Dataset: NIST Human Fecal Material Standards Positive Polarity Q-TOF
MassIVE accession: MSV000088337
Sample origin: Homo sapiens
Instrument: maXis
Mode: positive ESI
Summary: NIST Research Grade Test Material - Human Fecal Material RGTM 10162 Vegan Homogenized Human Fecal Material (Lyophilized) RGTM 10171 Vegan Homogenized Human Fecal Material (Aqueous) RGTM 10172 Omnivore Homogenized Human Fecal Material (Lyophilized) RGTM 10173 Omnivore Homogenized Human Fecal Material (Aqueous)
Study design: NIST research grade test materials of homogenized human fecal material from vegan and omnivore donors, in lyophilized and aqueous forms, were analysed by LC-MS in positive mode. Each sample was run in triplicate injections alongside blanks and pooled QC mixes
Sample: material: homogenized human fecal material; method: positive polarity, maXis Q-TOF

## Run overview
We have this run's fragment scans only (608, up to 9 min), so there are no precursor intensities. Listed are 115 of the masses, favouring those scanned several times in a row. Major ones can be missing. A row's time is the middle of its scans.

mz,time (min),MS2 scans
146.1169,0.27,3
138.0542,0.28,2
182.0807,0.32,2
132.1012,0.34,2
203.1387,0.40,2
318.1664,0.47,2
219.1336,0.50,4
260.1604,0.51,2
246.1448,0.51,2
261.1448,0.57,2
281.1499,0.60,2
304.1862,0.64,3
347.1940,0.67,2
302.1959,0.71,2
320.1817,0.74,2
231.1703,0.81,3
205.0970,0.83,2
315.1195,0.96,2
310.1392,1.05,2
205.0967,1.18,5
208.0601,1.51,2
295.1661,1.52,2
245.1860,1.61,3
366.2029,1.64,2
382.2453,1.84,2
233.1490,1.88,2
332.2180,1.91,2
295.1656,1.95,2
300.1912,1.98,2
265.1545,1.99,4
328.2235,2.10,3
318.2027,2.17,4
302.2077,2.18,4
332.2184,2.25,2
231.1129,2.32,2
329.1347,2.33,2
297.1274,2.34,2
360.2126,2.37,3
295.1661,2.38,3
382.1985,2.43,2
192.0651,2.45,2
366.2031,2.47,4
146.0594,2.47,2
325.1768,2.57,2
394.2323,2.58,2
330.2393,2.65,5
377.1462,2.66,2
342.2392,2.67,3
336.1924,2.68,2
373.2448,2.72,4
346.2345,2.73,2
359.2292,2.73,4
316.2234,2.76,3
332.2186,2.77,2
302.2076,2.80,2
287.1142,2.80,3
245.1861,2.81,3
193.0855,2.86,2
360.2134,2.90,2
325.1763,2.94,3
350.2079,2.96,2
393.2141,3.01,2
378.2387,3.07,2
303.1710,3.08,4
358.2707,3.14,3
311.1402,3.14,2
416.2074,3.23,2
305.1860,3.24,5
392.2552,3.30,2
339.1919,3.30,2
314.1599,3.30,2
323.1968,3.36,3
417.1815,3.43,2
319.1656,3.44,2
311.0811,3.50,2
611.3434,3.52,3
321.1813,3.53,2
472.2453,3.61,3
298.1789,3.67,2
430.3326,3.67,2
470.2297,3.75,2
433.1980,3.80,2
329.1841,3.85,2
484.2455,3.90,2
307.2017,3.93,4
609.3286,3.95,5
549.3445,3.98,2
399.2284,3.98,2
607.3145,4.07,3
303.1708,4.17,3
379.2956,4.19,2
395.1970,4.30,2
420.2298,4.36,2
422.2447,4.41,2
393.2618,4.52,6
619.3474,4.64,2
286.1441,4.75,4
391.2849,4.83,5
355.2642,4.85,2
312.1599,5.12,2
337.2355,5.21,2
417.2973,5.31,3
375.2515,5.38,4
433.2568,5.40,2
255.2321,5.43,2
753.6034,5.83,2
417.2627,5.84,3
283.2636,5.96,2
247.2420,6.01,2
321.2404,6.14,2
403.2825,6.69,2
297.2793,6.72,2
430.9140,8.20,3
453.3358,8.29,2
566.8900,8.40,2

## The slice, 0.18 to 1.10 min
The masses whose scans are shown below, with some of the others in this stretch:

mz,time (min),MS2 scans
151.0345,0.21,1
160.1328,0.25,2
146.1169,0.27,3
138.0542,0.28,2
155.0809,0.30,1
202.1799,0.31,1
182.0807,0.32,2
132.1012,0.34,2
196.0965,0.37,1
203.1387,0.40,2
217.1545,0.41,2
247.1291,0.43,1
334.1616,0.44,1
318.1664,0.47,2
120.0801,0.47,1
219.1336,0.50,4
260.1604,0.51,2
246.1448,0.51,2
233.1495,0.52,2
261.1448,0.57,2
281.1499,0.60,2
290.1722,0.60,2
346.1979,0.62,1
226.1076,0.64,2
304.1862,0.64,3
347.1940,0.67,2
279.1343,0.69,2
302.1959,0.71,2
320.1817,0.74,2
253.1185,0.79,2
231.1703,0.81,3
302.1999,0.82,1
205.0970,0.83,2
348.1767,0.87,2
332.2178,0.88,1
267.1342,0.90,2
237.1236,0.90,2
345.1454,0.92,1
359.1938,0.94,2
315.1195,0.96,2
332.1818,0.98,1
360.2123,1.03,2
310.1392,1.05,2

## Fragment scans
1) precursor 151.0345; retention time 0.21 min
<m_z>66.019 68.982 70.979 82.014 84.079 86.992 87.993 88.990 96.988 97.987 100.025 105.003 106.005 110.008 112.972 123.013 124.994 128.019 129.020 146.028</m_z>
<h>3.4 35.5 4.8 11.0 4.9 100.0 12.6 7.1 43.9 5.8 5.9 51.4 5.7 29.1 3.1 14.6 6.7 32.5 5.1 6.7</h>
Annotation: Probably not a sample metabolite as such: magnesium adduct ion, MgC5H7N2O2+. (p = 0.53)

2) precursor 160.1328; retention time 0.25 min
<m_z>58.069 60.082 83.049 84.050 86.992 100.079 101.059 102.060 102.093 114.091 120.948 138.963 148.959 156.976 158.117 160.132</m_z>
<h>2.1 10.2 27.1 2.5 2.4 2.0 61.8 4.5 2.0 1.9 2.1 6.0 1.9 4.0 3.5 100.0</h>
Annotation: The ion is C8H18NO2+. This scan alone may not settle the call. (p = 0.97).
Peak assignments: m/z 83.049 C5H7O+; m/z 101.059 C5H9O2+ (C3H9N lost); m/z 160.132 C8H18NO2+ (precursor)

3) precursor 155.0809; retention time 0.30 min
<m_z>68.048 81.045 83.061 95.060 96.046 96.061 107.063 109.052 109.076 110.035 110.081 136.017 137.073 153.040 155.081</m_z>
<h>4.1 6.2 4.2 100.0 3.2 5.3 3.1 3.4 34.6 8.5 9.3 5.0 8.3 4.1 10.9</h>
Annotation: Likely formula C7H10N2O2 ([M+H]+, ion C7H11N2O2+). (p = 0.84).
Peak assignments: m/z 68.048 C4H6N+ (C3H5NO2 lost); m/z 81.045 C4H5N2+ (C3H6O2 lost); m/z 83.061 C4H7N2+ (C3H4O2 lost); m/z 95.060 C5H7N2+ (C2H4O2 lost); m/z 109.076 C6H9N2+ (CH2O2 lost); m/z 155.081 C7H11N2O2+ (precursor)
Possible structures for C7H10N2O2 [M+H]+ (probability): 3-(3-methylimidazol-4-yl)propanoic acid, Cn1cncc1CCC(=O)O (0.15); none of these (0.85)

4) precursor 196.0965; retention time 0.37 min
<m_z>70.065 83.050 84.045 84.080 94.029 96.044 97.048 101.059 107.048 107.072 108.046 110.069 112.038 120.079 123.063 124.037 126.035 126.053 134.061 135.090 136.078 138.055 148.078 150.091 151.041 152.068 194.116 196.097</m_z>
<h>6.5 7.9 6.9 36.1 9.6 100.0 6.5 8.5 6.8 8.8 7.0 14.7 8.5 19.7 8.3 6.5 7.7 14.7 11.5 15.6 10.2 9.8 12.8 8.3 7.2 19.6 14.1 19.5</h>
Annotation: Likely formula C10H13NO3 ([M+H]+, ion C10H14NO3+). This scan alone may not settle the call. (p = 0.72).
Peak assignments: m/z 70.065 C4H8N+ (C6H6O3 lost); m/z 84.080 C5H10N+ (C5H4O3 lost); m/z 94.029 C5H4NO+ (C5H10O2 lost); m/z 96.044 C5H6NO+ (C5H8O2 lost); m/z 101.059 C5H9O2+ (C5H5NO lost); m/z 107.048 C7H7O+ (C3H7NO2 lost); m/z 112.038 C5H6NO2+ (C5H8O lost); m/z 150.091 C9H12NO+ (CH2O2 lost); m/z 196.097 C10H14NO3+ (precursor)

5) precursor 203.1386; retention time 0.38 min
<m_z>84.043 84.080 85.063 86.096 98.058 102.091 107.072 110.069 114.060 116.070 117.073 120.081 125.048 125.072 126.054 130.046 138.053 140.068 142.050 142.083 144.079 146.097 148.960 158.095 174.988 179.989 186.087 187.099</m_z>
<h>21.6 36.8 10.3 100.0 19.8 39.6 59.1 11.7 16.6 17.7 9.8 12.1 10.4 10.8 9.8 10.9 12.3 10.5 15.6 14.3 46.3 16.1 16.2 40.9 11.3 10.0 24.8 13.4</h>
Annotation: Tentative composition C9H19N2O3+. This scan alone may not settle the call.

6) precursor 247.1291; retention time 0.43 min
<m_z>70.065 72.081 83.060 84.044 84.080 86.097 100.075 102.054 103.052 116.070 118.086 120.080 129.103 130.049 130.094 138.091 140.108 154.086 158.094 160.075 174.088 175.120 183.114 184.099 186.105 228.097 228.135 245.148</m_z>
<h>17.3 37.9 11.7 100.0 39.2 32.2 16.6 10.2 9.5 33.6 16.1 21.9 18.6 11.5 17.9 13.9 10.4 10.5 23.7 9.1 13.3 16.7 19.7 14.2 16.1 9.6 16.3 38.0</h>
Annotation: Tentative composition C10H19N2O5+. (p = 0.89). Likely class: Carboxylic acids and derivatives.
Peak assignments: m/z 70.065 C4H8N+ (C6H11NO5 lost); m/z 72.081 C4H10N+ (C6H9NO5 lost); m/z 83.060 C4H7N2+ (C6H12O5 lost); m/z 84.044 C4H6NO+ (C6H13NO4 lost); m/z 84.080 C5H10N+ (C5H9NO5 lost); m/z 86.097 C5H12N+ (C5H7NO5 lost); m/z 100.075 C5H10NO+ (C5H9NO4 lost); m/z 102.054 C4H8NO2+ (C6H11NO3 lost); m/z 116.070 C5H10NO2+ (C5H9NO3 lost); m/z 118.086 C5H12NO2+ (C5H7NO3 lost); m/z 130.049 C5H8NO3+ (C5H11NO2 lost); m/z 138.091 C8H12NO+ (C2H7NO4 lost); m/z 154.086 C8H12NO2+ (C2H7NO3 lost)
Possible structures for C10H18N2O5 [M+H]+ (probability): gamma-glutamylvaline, CC(C)C(NC(=O)CCC(N)C(=O)O)C(=O)O (0.23); 2-amino-5-[[(1S)-1-carboxybutyl]amino]-5-oxopentanoic acid, CCCC(NC(=O)CCC(N)C(=O)O)C(=O)O (0.07); 4-amino-5-[[(1S)-1-carboxybutyl]amino]-5-oxopentanoic acid, CCCC(NC(=O)C(N)CCC(=O)O)C(=O)O (0.05); H-glu-val-oh, CC(C)C(NC(=O)C(N)CCC(=O)O)C(=O)O (0.04); none of these (0.61)

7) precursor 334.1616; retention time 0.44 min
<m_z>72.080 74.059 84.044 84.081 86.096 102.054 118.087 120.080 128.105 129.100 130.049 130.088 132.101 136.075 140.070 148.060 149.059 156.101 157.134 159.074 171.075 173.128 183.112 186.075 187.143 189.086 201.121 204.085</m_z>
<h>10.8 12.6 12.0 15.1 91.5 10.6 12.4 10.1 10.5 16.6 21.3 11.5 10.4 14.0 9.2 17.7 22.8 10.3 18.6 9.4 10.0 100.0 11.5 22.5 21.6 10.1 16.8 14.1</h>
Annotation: By mass alone: 171.075 C7H11N2O3+, 157.134 C8H17N2O+, 136.075 C8H10NO+, 130.049 C5H8NO3+, 102.054 C4H8NO2+, 86.096 C5H12N+, 84.081 C5H10N+, 84.044 C4H6NO+, 74.059 C3H8NO+, 72.080 C4H10N+. Tentative formulas, best first: C13H24N3O7+, score 0.17.

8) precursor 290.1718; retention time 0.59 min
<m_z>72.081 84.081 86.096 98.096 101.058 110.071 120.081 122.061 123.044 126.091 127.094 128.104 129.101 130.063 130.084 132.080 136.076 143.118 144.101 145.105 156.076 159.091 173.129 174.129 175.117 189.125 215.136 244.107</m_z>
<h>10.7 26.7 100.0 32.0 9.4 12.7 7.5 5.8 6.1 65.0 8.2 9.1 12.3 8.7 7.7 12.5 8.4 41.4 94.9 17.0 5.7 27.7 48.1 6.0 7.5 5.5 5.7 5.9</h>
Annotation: Likely formula C12H23N3O5 ([M+H]+, ion C12H24N3O5+). (p = 0.90).
Peak assignments: m/z 72.081 C4H10N+; m/z 84.081 C5H10N+; m/z 86.096 C5H12N+; m/z 98.096 C6H12N+ (C6H12N2O5 lost); m/z 110.071 C5H8N3+ (C7H16O5 lost); m/z 123.044 C7H7O2+; m/z 126.091 C7H12NO+ (C5H12N2O4 lost); m/z 129.101 C6H13N2O+ (C6H11NO4 lost); m/z 132.080 C9H10N+; m/z 136.076 C8H10NO+; m/z 143.118 C7H15N2O+ (C5H9NO4 lost); m/z 144.101 C7H14NO2+ (C5H10N2O3 lost); m/z 156.076 C6H10N3O2+ (C6H14O3 lost); m/z 159.091 C10H11N2+

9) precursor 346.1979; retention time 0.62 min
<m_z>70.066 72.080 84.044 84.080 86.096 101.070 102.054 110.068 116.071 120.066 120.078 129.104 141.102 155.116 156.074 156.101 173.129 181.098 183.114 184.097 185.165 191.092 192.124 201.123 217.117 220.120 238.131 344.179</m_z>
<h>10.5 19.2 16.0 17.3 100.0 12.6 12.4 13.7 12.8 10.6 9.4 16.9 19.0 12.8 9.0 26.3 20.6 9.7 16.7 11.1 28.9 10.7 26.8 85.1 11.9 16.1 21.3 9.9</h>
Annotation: Tentative composition C15H28N3O6+. This scan alone may not settle the call. (p = 0.78).
Peak assignments: m/z 70.066 C4H8N+; m/z 72.080 C4H10N+; m/z 84.044 C4H6NO+; m/z 84.080 C5H10N+; m/z 86.096 C5H12N+; m/z 101.070 C4H9N2O+; m/z 102.054 C4H8NO2+; m/z 116.071 C5H10NO2+; m/z 141.102 C7H13N2O+; m/z 155.116 C8H15N2O+ (C7H13NO5 lost); m/z 156.101 C8H14NO2+ (C7H14N2O4 lost); m/z 173.129 C8H17N2O2+ (C7H11NO4 lost); m/z 184.097 C9H14NO3+ (C6H14N2O3 lost); m/z 185.165 C10H21N2O+ (C5H7NO5 lost); m/z 201.123 C9H17N2O3+ (C6H11NO3 lost); m/z 217.117 C9H17N2O4+ (C6H11NO2 lost); m/z 220.120 C12H16N2O2+•; m/z 238.131 C12H18N2O3+•
Possible structures for C15H27N3O6 [M+H]+ (probability): Leu-Asp-Val, CC(C)CC(N)C(=O)NC(CC(=O)O)C(=O)NC(C(=O)O)C(C)C (0.11); Asp-Ile-Val, CCC(C)C(NC(=O)C(N)CC(=O)O)C(=O)NC(C(=O)O)C(C)C (0.09); Asp-Leu-Val, CC(C)CC(NC(=O)C(N)CC(=O)O)C(=O)NC(C(=O)O)C(C)C (0.04); Leu-Val-Asp, CC(C)CC(N)C(=O)NC(C(=O)NC(CC(=O)O)C(=O)O)C(C)C (0.04); none of these (0.72)

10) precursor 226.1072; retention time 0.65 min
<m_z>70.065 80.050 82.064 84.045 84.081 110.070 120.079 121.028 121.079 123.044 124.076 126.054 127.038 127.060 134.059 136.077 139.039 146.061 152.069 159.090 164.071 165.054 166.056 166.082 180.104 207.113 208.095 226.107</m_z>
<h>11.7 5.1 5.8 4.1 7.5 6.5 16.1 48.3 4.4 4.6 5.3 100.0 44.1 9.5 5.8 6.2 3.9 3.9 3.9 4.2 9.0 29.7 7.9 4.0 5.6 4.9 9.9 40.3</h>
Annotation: Likely formula C11H15NO4 ([M+H]+, ion C11H16NO4+). (p = 0.89).
Peak assignments: m/z 70.065 C4H8N+ (C7H8O4 lost); m/z 80.050 C5H6N+ (C6H10O4 lost); m/z 82.064 C5H8N+ (C6H8O4 lost); m/z 84.045 C4H6NO+ (C7H10O3 lost); m/z 84.081 C5H10N+ (C6H6O4 lost); m/z 121.028 C7H5O2+ (C4H11NO2 lost); m/z 123.044 C7H7O2+ (C4H9NO2 lost); m/z 124.076 C7H10NO+ (C4H6O3 lost); m/z 126.054 C6H8NO2+ (C5H8O2 lost); m/z 127.038 C6H7O3+ (C5H9NO lost); m/z 134.059 C8H8NO+ (C3H8O3 lost); m/z 165.054 C9H9O3+ (C2H7NO lost); m/z 208.095 C11H14NO3+ (H2O lost); m/z 226.107 C11H16NO4+ (precursor)

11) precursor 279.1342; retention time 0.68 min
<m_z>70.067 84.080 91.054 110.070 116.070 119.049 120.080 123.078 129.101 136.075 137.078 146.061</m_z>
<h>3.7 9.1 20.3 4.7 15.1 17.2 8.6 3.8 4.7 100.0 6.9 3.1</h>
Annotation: [M+H]+ of C14H18N2O4. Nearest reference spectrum tyrosyl-proline, NC(Cc1ccc(O)cc1)C(=O)N1CCCC1C(=O)O; the fit is partial, so an isomer is as likely.
Peak assignments: m/z 84.080 C5H10N+ (C9H9NO4 lost); m/z 91.054 C7H7+ (C7H12N2O4 lost); m/z 116.070 C5H10NO2+ (C9H9NO2 lost); m/z 119.049 C8H7O+ (C6H12N2O3 lost); m/z 136.075 C8H10NO+ (C6H9NO3 lost)

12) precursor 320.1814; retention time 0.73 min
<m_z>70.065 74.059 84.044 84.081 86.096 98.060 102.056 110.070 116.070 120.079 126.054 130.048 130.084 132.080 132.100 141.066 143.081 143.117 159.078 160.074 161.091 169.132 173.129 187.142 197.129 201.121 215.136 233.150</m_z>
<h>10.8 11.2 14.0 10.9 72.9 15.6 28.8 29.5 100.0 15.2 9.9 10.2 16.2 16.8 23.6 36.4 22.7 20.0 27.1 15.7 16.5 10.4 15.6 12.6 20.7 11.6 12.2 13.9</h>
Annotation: Likely formula C13H25N3O6 ([M+H]+, ion C13H26N3O6+). (p = 0.89).
Peak assignments: m/z 70.065 C4H8N+; m/z 74.059 C3H8NO+; m/z 84.044 C4H6NO+; m/z 84.081 C5H10N+; m/z 86.096 C5H12N+; m/z 98.060 C5H8NO+; m/z 110.070 C5H8N3+; m/z 116.070 C5H10NO2+; m/z 126.054 C6H8NO2+ (C7H18N2O4 lost); m/z 132.080 C9H10N+; m/z 141.066 C6H9N2O2+ (C7H17NO4 lost); m/z 143.081 C6H11N2O2+ (C7H15NO4 lost); m/z 143.117 C7H15N2O+ (C6H11NO5 lost); m/z 159.078 C9H9N3+•; m/z 160.074 C10H10NO+; m/z 161.091 C6H13N2O3+ (C7H13NO3 lost); m/z 187.142 C9H19N2O2+ (C4H7NO4 lost); m/z 197.129 C10H17N2O2+ (C3H9NO4 lost); m/z 233.150 C10H21N2O4+ (C3H5NO2 lost)
Possible structures for C13H25N3O6 [M+H]+ (probability): Ser-Thr-Ile, CCC(C)C(NC(=O)C(NC(=O)C(N)CO)C(C)O)C(=O)O (0.08); Ser-Thr-Leu, CC(C)CC(NC(=O)C(NC(=O)C(N)CO)C(C)O)C(=O)O (0.03); none of these (0.89)

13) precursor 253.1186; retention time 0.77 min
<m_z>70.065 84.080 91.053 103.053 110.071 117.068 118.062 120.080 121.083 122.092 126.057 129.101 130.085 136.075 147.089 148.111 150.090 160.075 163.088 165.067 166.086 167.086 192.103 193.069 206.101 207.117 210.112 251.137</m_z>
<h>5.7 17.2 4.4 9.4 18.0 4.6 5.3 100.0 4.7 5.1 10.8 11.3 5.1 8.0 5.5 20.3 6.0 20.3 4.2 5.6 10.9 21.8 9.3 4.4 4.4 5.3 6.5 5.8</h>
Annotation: [M+H]+ of C12H16N2O4; a weak lead is Ser-phe, NC(CO)C(=O)NC(Cc1ccccc1)C(=O)O or something close to it. (p = 0.60). Likely class: Carboxylic acids and derivatives.
Peak assignments: m/z 70.065 C4H8N+ (C8H9NO4 lost); m/z 84.080 C5H10N+ (C7H7NO4 lost); m/z 91.053 C7H7+ (C5H10N2O4 lost); m/z 103.053 C8H7+ (C4H10N2O4 lost); m/z 129.101 C6H13N2O+ (C6H4O3 lost); m/z 130.085 C6H12NO2+ (C6H5NO2 lost); m/z 136.075 C8H10NO+ (C4H7NO3 lost); m/z 148.111 C10H14N+ (C2H3NO4 lost); m/z 150.090 C9H12NO+ (C3H5NO3 lost); m/z 160.075 C10H10NO+ (C2H7NO3 lost); m/z 166.086 C9H12NO2+ (C3H5NO2 lost); m/z 210.112 C11H16NO3+ (HNCO lost)
Possible structures for C12H16N2O4 [M+H]+ (probability): Ser-phe, NC(CO)C(=O)NC(Cc1ccccc1)C(=O)O (0.10); H-Phe-Ser-OH, NC(Cc1ccccc1)C(=O)NC(CO)C(=O)O (0.04); none of these (0.86)

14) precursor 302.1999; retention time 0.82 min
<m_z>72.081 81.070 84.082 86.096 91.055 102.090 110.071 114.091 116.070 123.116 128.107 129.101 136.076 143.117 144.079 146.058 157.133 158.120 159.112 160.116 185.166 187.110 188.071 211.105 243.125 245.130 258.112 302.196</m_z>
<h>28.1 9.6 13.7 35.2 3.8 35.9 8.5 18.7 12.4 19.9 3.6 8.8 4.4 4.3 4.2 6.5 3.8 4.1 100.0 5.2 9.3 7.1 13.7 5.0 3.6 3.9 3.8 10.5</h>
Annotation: By mass alone: 123.116 C9H15+, 86.096 C5H12N+, 81.070 C6H9+, 72.081 C4H10N+. Tentative formulas, best first: C14H29N3O2P+, score 0.10.

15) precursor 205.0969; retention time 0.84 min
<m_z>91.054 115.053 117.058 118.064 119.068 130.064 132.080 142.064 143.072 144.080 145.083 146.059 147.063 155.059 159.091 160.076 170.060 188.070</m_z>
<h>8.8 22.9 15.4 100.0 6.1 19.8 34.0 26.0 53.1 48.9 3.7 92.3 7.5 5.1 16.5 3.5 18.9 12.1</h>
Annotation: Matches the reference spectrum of Tryptophan. Formula C11H12N2O2, ion [M+H]+, structure NC(Cc1c[nH]c2ccccc12)C(=O)O. Belongs to Organoheterocyclic compounds > Indoles and derivatives.
Peak assignments: m/z 91.054 C7H7+ (C4H6N2O2 lost); m/z 115.053 C9H7+ (C2H6N2O2 lost); m/z 117.058 C8H7N+•; m/z 118.064 C8H8N+ (piece *c1c[nH]c2ccccc12); m/z 130.064 C9H8N+ indolylmethyl (quinolinium); m/z 132.080 C9H10N+ (piece *Cc1c[nH]c2ccccc12); m/z 142.064 C10H8N+ (CH5NO2 lost); m/z 143.072 C10H9N+•; m/z 144.080 C10H10N+ (CH3NO2 lost); m/z 146.059 C9H8NO+ (C2H5NO lost); m/z 159.091 C10H11N2+ tryptophan immonium; m/z 170.060 C11H8NO+ (H2O + NH3 lost); m/z 188.070 C11H10NO2+ (NH3 lost)

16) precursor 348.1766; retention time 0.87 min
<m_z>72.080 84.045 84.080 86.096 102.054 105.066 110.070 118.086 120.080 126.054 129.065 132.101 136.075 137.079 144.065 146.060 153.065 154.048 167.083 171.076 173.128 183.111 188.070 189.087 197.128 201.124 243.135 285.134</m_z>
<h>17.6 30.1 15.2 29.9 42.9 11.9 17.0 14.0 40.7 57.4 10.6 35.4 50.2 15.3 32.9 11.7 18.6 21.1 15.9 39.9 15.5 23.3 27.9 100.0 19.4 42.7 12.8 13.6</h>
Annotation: Likely formula C14H25N3O7 ([M+H]+, ion C14H26N3O7+). (p = 0.95).
Peak assignments: m/z 72.080 C4H10N+; m/z 84.045 C4H6NO+; m/z 84.080 C5H10N+; m/z 86.096 C5H12N+; m/z 102.054 C4H8NO2+; m/z 105.066 C3H9N2O2+; m/z 110.070 C5H8N3+; m/z 118.086 C5H12NO2+; m/z 126.054 C6H8NO2+; m/z 129.065 C5H9N2O2+; m/z 132.101 C6H14NO2+; m/z 136.075 C8H10NO+; m/z 144.065 C6H10NO3+; m/z 146.060 C9H8NO+; m/z 153.065 C7H9N2O2+ (C7H17NO5 lost); m/z 154.048 C7H8NO3+ (C7H18N2O4 lost); m/z 171.076 C7H11N2O3+ (C7H15NO4 lost); m/z 173.128 C8H17N2O2+ (C6H9NO5 lost); m/z 183.111 C9H15N2O2+ (C5H11NO5 lost); m/z 188.070 C11H10NO2+; m/z 189.087 C7H13N2O4+ (C7H13NO3 lost); m/z 197.128 C10H17N2O2+ (C4H9NO5 lost); m/z 201.124 C9H17N2O3+ (C5H9NO4 lost)
Possible structures for C14H25N3O7 [M+H]+ (probability): Ser-Glu-Leu, CC(C)CC(NC(=O)C(CCC(=O)O)NC(=O)C(N)CO)C(=O)O (0.12); Ser-Glu-Ile, CCC(C)C(NC(=O)C(CCC(=O)O)NC(=O)C(N)CO)C(=O)O (0.10); none of these (0.78)

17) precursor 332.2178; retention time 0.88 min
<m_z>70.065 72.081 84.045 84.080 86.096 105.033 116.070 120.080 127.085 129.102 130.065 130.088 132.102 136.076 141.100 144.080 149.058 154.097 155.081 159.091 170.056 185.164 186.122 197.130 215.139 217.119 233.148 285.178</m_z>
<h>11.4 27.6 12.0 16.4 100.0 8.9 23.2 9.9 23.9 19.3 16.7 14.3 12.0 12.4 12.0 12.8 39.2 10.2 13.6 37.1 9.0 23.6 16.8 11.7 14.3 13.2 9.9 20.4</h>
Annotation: Likely formula C15H29N3O5 ([M+H]+, ion C15H30N3O5+). (p = 0.98).
Peak assignments: m/z 70.065 C4H8N+; m/z 72.081 C4H10N+; m/z 84.045 C4H6NO+; m/z 84.080 C5H10N+; m/z 86.096 C5H12N+; m/z 105.033 C7H5O+; m/z 116.070 C5H10NO2+; m/z 127.085 C6H11N2O+; m/z 129.102 C6H13N2O+; m/z 130.065 C9H8N+; m/z 132.102 C6H14NO2+; m/z 136.076 C8H10NO+; m/z 144.080 C10H10N+; m/z 149.058 C9H9O2+; m/z 154.097 C7H12N3O+ (C8H18O4 lost); m/z 155.081 C7H11N2O2+ (C8H19NO3 lost); m/z 159.091 C10H11N2+; m/z 170.056 C6H8N3O3+; m/z 185.164 C10H21N2O+ (C5H9NO4 lost); m/z 186.122 C8H16N3O2+ (C7H14O3 lost); m/z 215.139 C10H19N2O3+ (C5H11NO2 lost); m/z 233.148 C10H21N2O4+ (C5H9NO lost); m/z 285.178 C14H25N2O4+ (CH5NO lost)
Possible structures for C15H29N3O5 [M+H]+ (probability): Leu-Ser-Ile, CCC(C)C(NC(=O)C(CO)NC(=O)C(N)CC(C)C)C(=O)O (0.06); Ile-Ser-Ile, CCC(C)C(N)C(=O)NC(CO)C(=O)NC(C(=O)O)C(C)CC (0.03); Leu-Val-Thr, CC(C)CC(N)C(=O)NC(C(=O)NC(C(=O)O)C(C)O)C(C)C (0.03); none of these (0.88)

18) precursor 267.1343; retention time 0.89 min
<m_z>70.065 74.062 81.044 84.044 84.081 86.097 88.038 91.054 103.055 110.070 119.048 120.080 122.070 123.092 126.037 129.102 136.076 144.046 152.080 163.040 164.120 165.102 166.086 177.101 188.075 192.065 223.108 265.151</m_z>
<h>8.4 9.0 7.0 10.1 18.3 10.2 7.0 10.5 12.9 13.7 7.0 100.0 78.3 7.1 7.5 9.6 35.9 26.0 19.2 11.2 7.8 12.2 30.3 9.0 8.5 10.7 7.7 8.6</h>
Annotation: [M+H]+ of C13H18N2O4; a weak lead is H-Thr-Phe-OH, CC(O)C(N)C(=O)NC(Cc1ccccc1)C(=O)O or something close to it. (p = 0.66). Likely class: Carboxylic acids and derivatives.
Peak assignments: m/z 70.065 C4H8N+ (C9H11NO4 lost); m/z 81.044 C4H5N2+ (C9H14O4 lost); m/z 84.044 C4H6NO+ (C9H13NO3 lost); m/z 84.081 C5H10N+ (C8H9NO4 lost); m/z 86.097 C5H12N+ (C8H7NO4 lost); m/z 91.054 C7H7+ (C6H12N2O4 lost); m/z 119.048 C8H7O+ (C5H12N2O3 lost); m/z 129.102 C6H13N2O+ (C7H6O3 lost); m/z 165.102 C9H13N2O+ (C4H6O3 lost); m/z 166.086 C9H12NO2+ (C4H7NO2 lost); m/z 177.101 C10H13N2O+ (C3H6O3 lost); m/z 192.065 C10H10NO3+ (C3H9NO lost); m/z 223.108 C11H15N2O3+ (C2H4O lost)
Possible structures for C13H18N2O4 [M+H]+ (probability): H-Thr-Phe-OH, CC(O)C(N)C(=O)NC(Cc1ccccc1)C(=O)O (0.45); none of these (0.55)

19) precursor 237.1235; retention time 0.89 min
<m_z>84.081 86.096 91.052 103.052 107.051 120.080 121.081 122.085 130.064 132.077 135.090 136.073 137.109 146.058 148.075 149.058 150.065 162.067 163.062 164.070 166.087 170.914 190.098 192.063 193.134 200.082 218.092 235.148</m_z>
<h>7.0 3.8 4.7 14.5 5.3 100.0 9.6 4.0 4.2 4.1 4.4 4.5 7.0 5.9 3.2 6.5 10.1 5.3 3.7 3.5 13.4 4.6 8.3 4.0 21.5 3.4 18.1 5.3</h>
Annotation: Likely formula C12H16N2O3 ([M+H]+, ion C12H17N2O3+). (p = 0.96). Likely class: Carboxylic acids and derivatives.
Peak assignments: m/z 130.064 C9H8N+ (C3H9NO3 lost)
Possible structures for C12H16N2O3 [M+H]+ (probability): beta-Ala-Phe, NCCC(=O)NC(Cc1ccccc1)C(=O)O (0.23); Ala-phe, CC(N)C(=O)NC(Cc1ccccc1)C(=O)O (0.07); none of these (0.70)

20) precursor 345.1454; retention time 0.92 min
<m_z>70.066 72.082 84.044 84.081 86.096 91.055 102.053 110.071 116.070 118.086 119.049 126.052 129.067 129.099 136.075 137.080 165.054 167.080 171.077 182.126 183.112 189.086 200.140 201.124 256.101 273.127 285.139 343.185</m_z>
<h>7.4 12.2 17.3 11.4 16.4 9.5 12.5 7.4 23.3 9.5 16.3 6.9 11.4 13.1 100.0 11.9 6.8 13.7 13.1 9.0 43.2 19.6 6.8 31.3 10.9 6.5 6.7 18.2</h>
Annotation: [M+H]+ of C18H20N2O5; a weak lead is Tyr-Tyr, NC(Cc1ccc(O)cc1)C(=O)NC(Cc1ccc(O)cc1)C(=O)O or something close to it. (p = 0.60).
Peak assignments: m/z 84.044 C4H6NO+; m/z 84.081 C5H10N+; m/z 86.096 C5H12N+; m/z 116.070 C5H10NO2+; m/z 118.086 C5H12NO2+; m/z 119.049 C8H7O+; m/z 136.075 C8H10NO+; m/z 165.054 C9H9O3+ (C9H12N2O2 lost); m/z 183.112 C9H15N2O2+ (C9H6O3 lost); m/z 189.086 C7H13N2O4+ (C11H8O lost)
Possible structures for C18H20N2O5 [M+H]+ (probability): Tyr-Tyr, NC(Cc1ccc(O)cc1)C(=O)NC(Cc1ccc(O)cc1)C(=O)O (0.16); none of these (0.84)

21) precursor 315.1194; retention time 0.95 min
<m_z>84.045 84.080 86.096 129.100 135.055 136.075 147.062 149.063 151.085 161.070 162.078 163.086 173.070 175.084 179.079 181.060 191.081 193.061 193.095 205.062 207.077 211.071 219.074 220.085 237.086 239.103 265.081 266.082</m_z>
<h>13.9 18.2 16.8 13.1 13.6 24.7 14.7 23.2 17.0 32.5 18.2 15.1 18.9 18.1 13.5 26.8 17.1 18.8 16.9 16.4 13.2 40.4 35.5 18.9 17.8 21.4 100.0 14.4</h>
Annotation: Likely formula C13H18N2O7 ([M+H]+, ion C13H19N2O7+). (p = 0.93). Likely class: Carboxylic acids and derivatives.
Peak assignments: m/z 84.080 C5H10N+; m/z 86.096 C5H12N+; m/z 135.055 C7H7N2O+ (C6H12O6 lost); m/z 136.075 C8H10NO+ (C5H9NO6 lost); m/z 151.085 C8H11N2O+ (C5H8O6 lost); m/z 161.070 C9H9N2O+ (C4H10O6 lost); m/z 162.078 C9H10N2O+•; m/z 163.086 C9H11N2O+ (C4H8O6 lost); m/z 173.070 C10H9N2O+; m/z 181.060 C8H9N2O3+ (C5H10O4 lost); m/z 191.081 C10H11N2O2+ (C3H8O5 lost); m/z 193.061 C9H9N2O3+ (C4H10O4 lost); m/z 211.071 C9H11N2O4+ (C4H8O3 lost); m/z 219.074 C11H11N2O3+; m/z 237.086 C11H13N2O4+ (C2H6O3 lost); m/z 265.081 C12H13N2O5+

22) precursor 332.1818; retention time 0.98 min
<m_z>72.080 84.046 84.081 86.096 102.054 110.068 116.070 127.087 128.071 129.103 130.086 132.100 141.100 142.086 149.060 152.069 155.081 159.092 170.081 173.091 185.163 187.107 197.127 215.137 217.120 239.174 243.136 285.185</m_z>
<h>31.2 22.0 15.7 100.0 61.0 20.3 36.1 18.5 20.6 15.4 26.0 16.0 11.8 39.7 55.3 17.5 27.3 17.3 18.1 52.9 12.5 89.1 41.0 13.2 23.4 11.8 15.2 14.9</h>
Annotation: Likely formula C14H25N3O6 ([M+H]+, ion C14H26N3O6+). (p = 0.99).
Peak assignments: m/z 72.080 C4H10N+; m/z 84.081 C5H10N+; m/z 86.096 C5H12N+; m/z 102.054 C4H8NO2+; m/z 116.070 C5H10NO2+; m/z 128.071 C6H10NO2+; m/z 130.086 C6H12NO2+; m/z 142.086 C7H12NO2+ (C7H14N2O4 lost); m/z 149.060 C9H9O2+; m/z 155.081 C7H11N2O2+ (C7H15NO4 lost); m/z 159.092 C10H11N2+; m/z 170.081 C8H12NO3+ (C6H14N2O3 lost); m/z 173.091 C7H13N2O3+ (C7H13NO3 lost); m/z 185.163 C10H21N2O+ (C4H5NO5 lost); m/z 187.107 C8H15N2O3+ (C6H11NO3 lost); m/z 197.127 C10H17N2O2+ (C4H9NO4 lost); m/z 215.137 C10H19N2O3+ (C4H7NO3 lost); m/z 217.120 C12H15N3O+•; m/z 239.174 C13H23N2O2+ (CH3NO4 lost); m/z 243.136 C14H17N3O+•
Possible structures for C14H25N3O6 [M+H]+ (probability): Ala-Glu-Ile, CCC(C)C(NC(=O)C(CCC(=O)O)NC(=O)C(C)N)C(=O)O (0.06); Glu-Ala-Ile, CCC(C)C(NC(=O)C(C)NC(=O)C(N)CCC(=O)O)C(=O)O (0.04); Glu-Ala-Leu, CC(C)CC(NC(=O)C(C)NC(=O)C(N)CCC(=O)O)C(=O)O (0.04); Glu-Ile-Ala, CCC(C)C(NC(=O)C(N)CCC(=O)O)C(=O)NC(C)C(=O)O (0.04); none of these (0.82)

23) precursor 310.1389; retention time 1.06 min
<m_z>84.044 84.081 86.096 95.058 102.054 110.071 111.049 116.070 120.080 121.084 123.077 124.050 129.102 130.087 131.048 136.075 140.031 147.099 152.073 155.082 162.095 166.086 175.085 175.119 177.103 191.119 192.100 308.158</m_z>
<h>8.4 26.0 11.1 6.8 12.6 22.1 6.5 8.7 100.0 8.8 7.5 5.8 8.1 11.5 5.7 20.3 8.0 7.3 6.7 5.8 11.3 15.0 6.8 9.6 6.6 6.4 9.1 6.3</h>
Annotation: Tentative composition C14H20N3O5+. This scan alone may not settle the call. (p = 0.77).
Peak assignments: m/z 84.044 C4H6NO+; m/z 84.081 C5H10N+; m/z 86.096 C5H12N+; m/z 102.054 C4H8NO2+; m/z 110.071 C5H8N3+; m/z 116.070 C5H10NO2+ (C9H10N2O3 lost); m/z 124.050 C5H6N3O+ (C9H14O4 lost); m/z 129.102 C6H13N2O+ (C8H7NO4 lost); m/z 131.048 C9H7O+ (C5H13N3O4 lost); m/z 136.075 C8H10NO+ (C6H10N2O4 lost); m/z 155.082 C7H11N2O2+ (C7H9NO3 lost); m/z 166.086 C9H12NO2+ (C5H8N2O3 lost); m/z 175.085 C10H11N2O+ (C4H9NO4 lost); m/z 192.100 C11H14NO2+ (C3H6N2O3 lost)

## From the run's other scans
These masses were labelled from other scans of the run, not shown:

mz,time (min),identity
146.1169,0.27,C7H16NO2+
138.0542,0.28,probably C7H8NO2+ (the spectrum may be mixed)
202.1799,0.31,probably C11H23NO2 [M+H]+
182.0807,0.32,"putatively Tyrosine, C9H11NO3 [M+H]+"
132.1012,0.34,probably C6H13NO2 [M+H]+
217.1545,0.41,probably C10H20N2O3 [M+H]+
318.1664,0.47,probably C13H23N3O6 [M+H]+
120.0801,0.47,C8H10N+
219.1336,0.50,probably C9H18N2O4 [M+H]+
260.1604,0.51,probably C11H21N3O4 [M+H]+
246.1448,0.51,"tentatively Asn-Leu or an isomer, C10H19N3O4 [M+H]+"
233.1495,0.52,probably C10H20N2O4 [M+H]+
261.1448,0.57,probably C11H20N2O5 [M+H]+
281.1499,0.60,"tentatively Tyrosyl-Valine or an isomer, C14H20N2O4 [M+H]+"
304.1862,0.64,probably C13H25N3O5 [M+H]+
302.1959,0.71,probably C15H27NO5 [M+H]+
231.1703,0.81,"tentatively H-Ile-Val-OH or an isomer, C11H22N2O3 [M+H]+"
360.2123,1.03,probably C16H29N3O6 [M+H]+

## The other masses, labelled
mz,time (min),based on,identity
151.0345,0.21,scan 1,probably a magnesium adduct ion
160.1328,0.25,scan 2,probably C8H18NO2+
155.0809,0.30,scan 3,probably C7H10N2O2 [M+H]+
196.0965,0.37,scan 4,probably C10H13NO3 [M+H]+
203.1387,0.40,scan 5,tentatively C9H19N2O3+
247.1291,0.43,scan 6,tentatively C10H19N2O5+
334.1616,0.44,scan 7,not assigned
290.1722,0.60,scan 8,probably C12H23N3O5 [M+H]+
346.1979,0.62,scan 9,tentatively C15H28N3O6+
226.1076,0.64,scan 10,probably C11H15NO4 [M+H]+
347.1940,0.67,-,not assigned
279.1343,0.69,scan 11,"tentatively tyrosyl-proline or an isomer, C14H18N2O4 [M+H]+"
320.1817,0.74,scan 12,probably C13H25N3O6 [M+H]+
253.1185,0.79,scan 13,"tentatively Ser-phe or an isomer, C12H16N2O4 [M+H]+"
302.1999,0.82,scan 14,not assigned
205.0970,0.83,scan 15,"putatively Tryptophan, C11H12N2O2 [M+H]+"
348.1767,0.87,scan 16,probably C14H25N3O7 [M+H]+
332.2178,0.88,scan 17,probably C15H29N3O5 [M+H]+
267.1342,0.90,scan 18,"tentatively H-Thr-Phe-OH or an isomer, C13H18N2O4 [M+H]+"
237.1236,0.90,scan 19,probably C12H16N2O3 [M+H]+
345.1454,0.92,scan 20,"tentatively Tyr-Tyr or an isomer, C18H20N2O5 [M+H]+"
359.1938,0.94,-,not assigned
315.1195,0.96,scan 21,probably C13H18N2O7 [M+H]+
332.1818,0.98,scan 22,probably C14H25N3O6 [M+H]+
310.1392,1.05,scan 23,tentatively C14H20N3O5+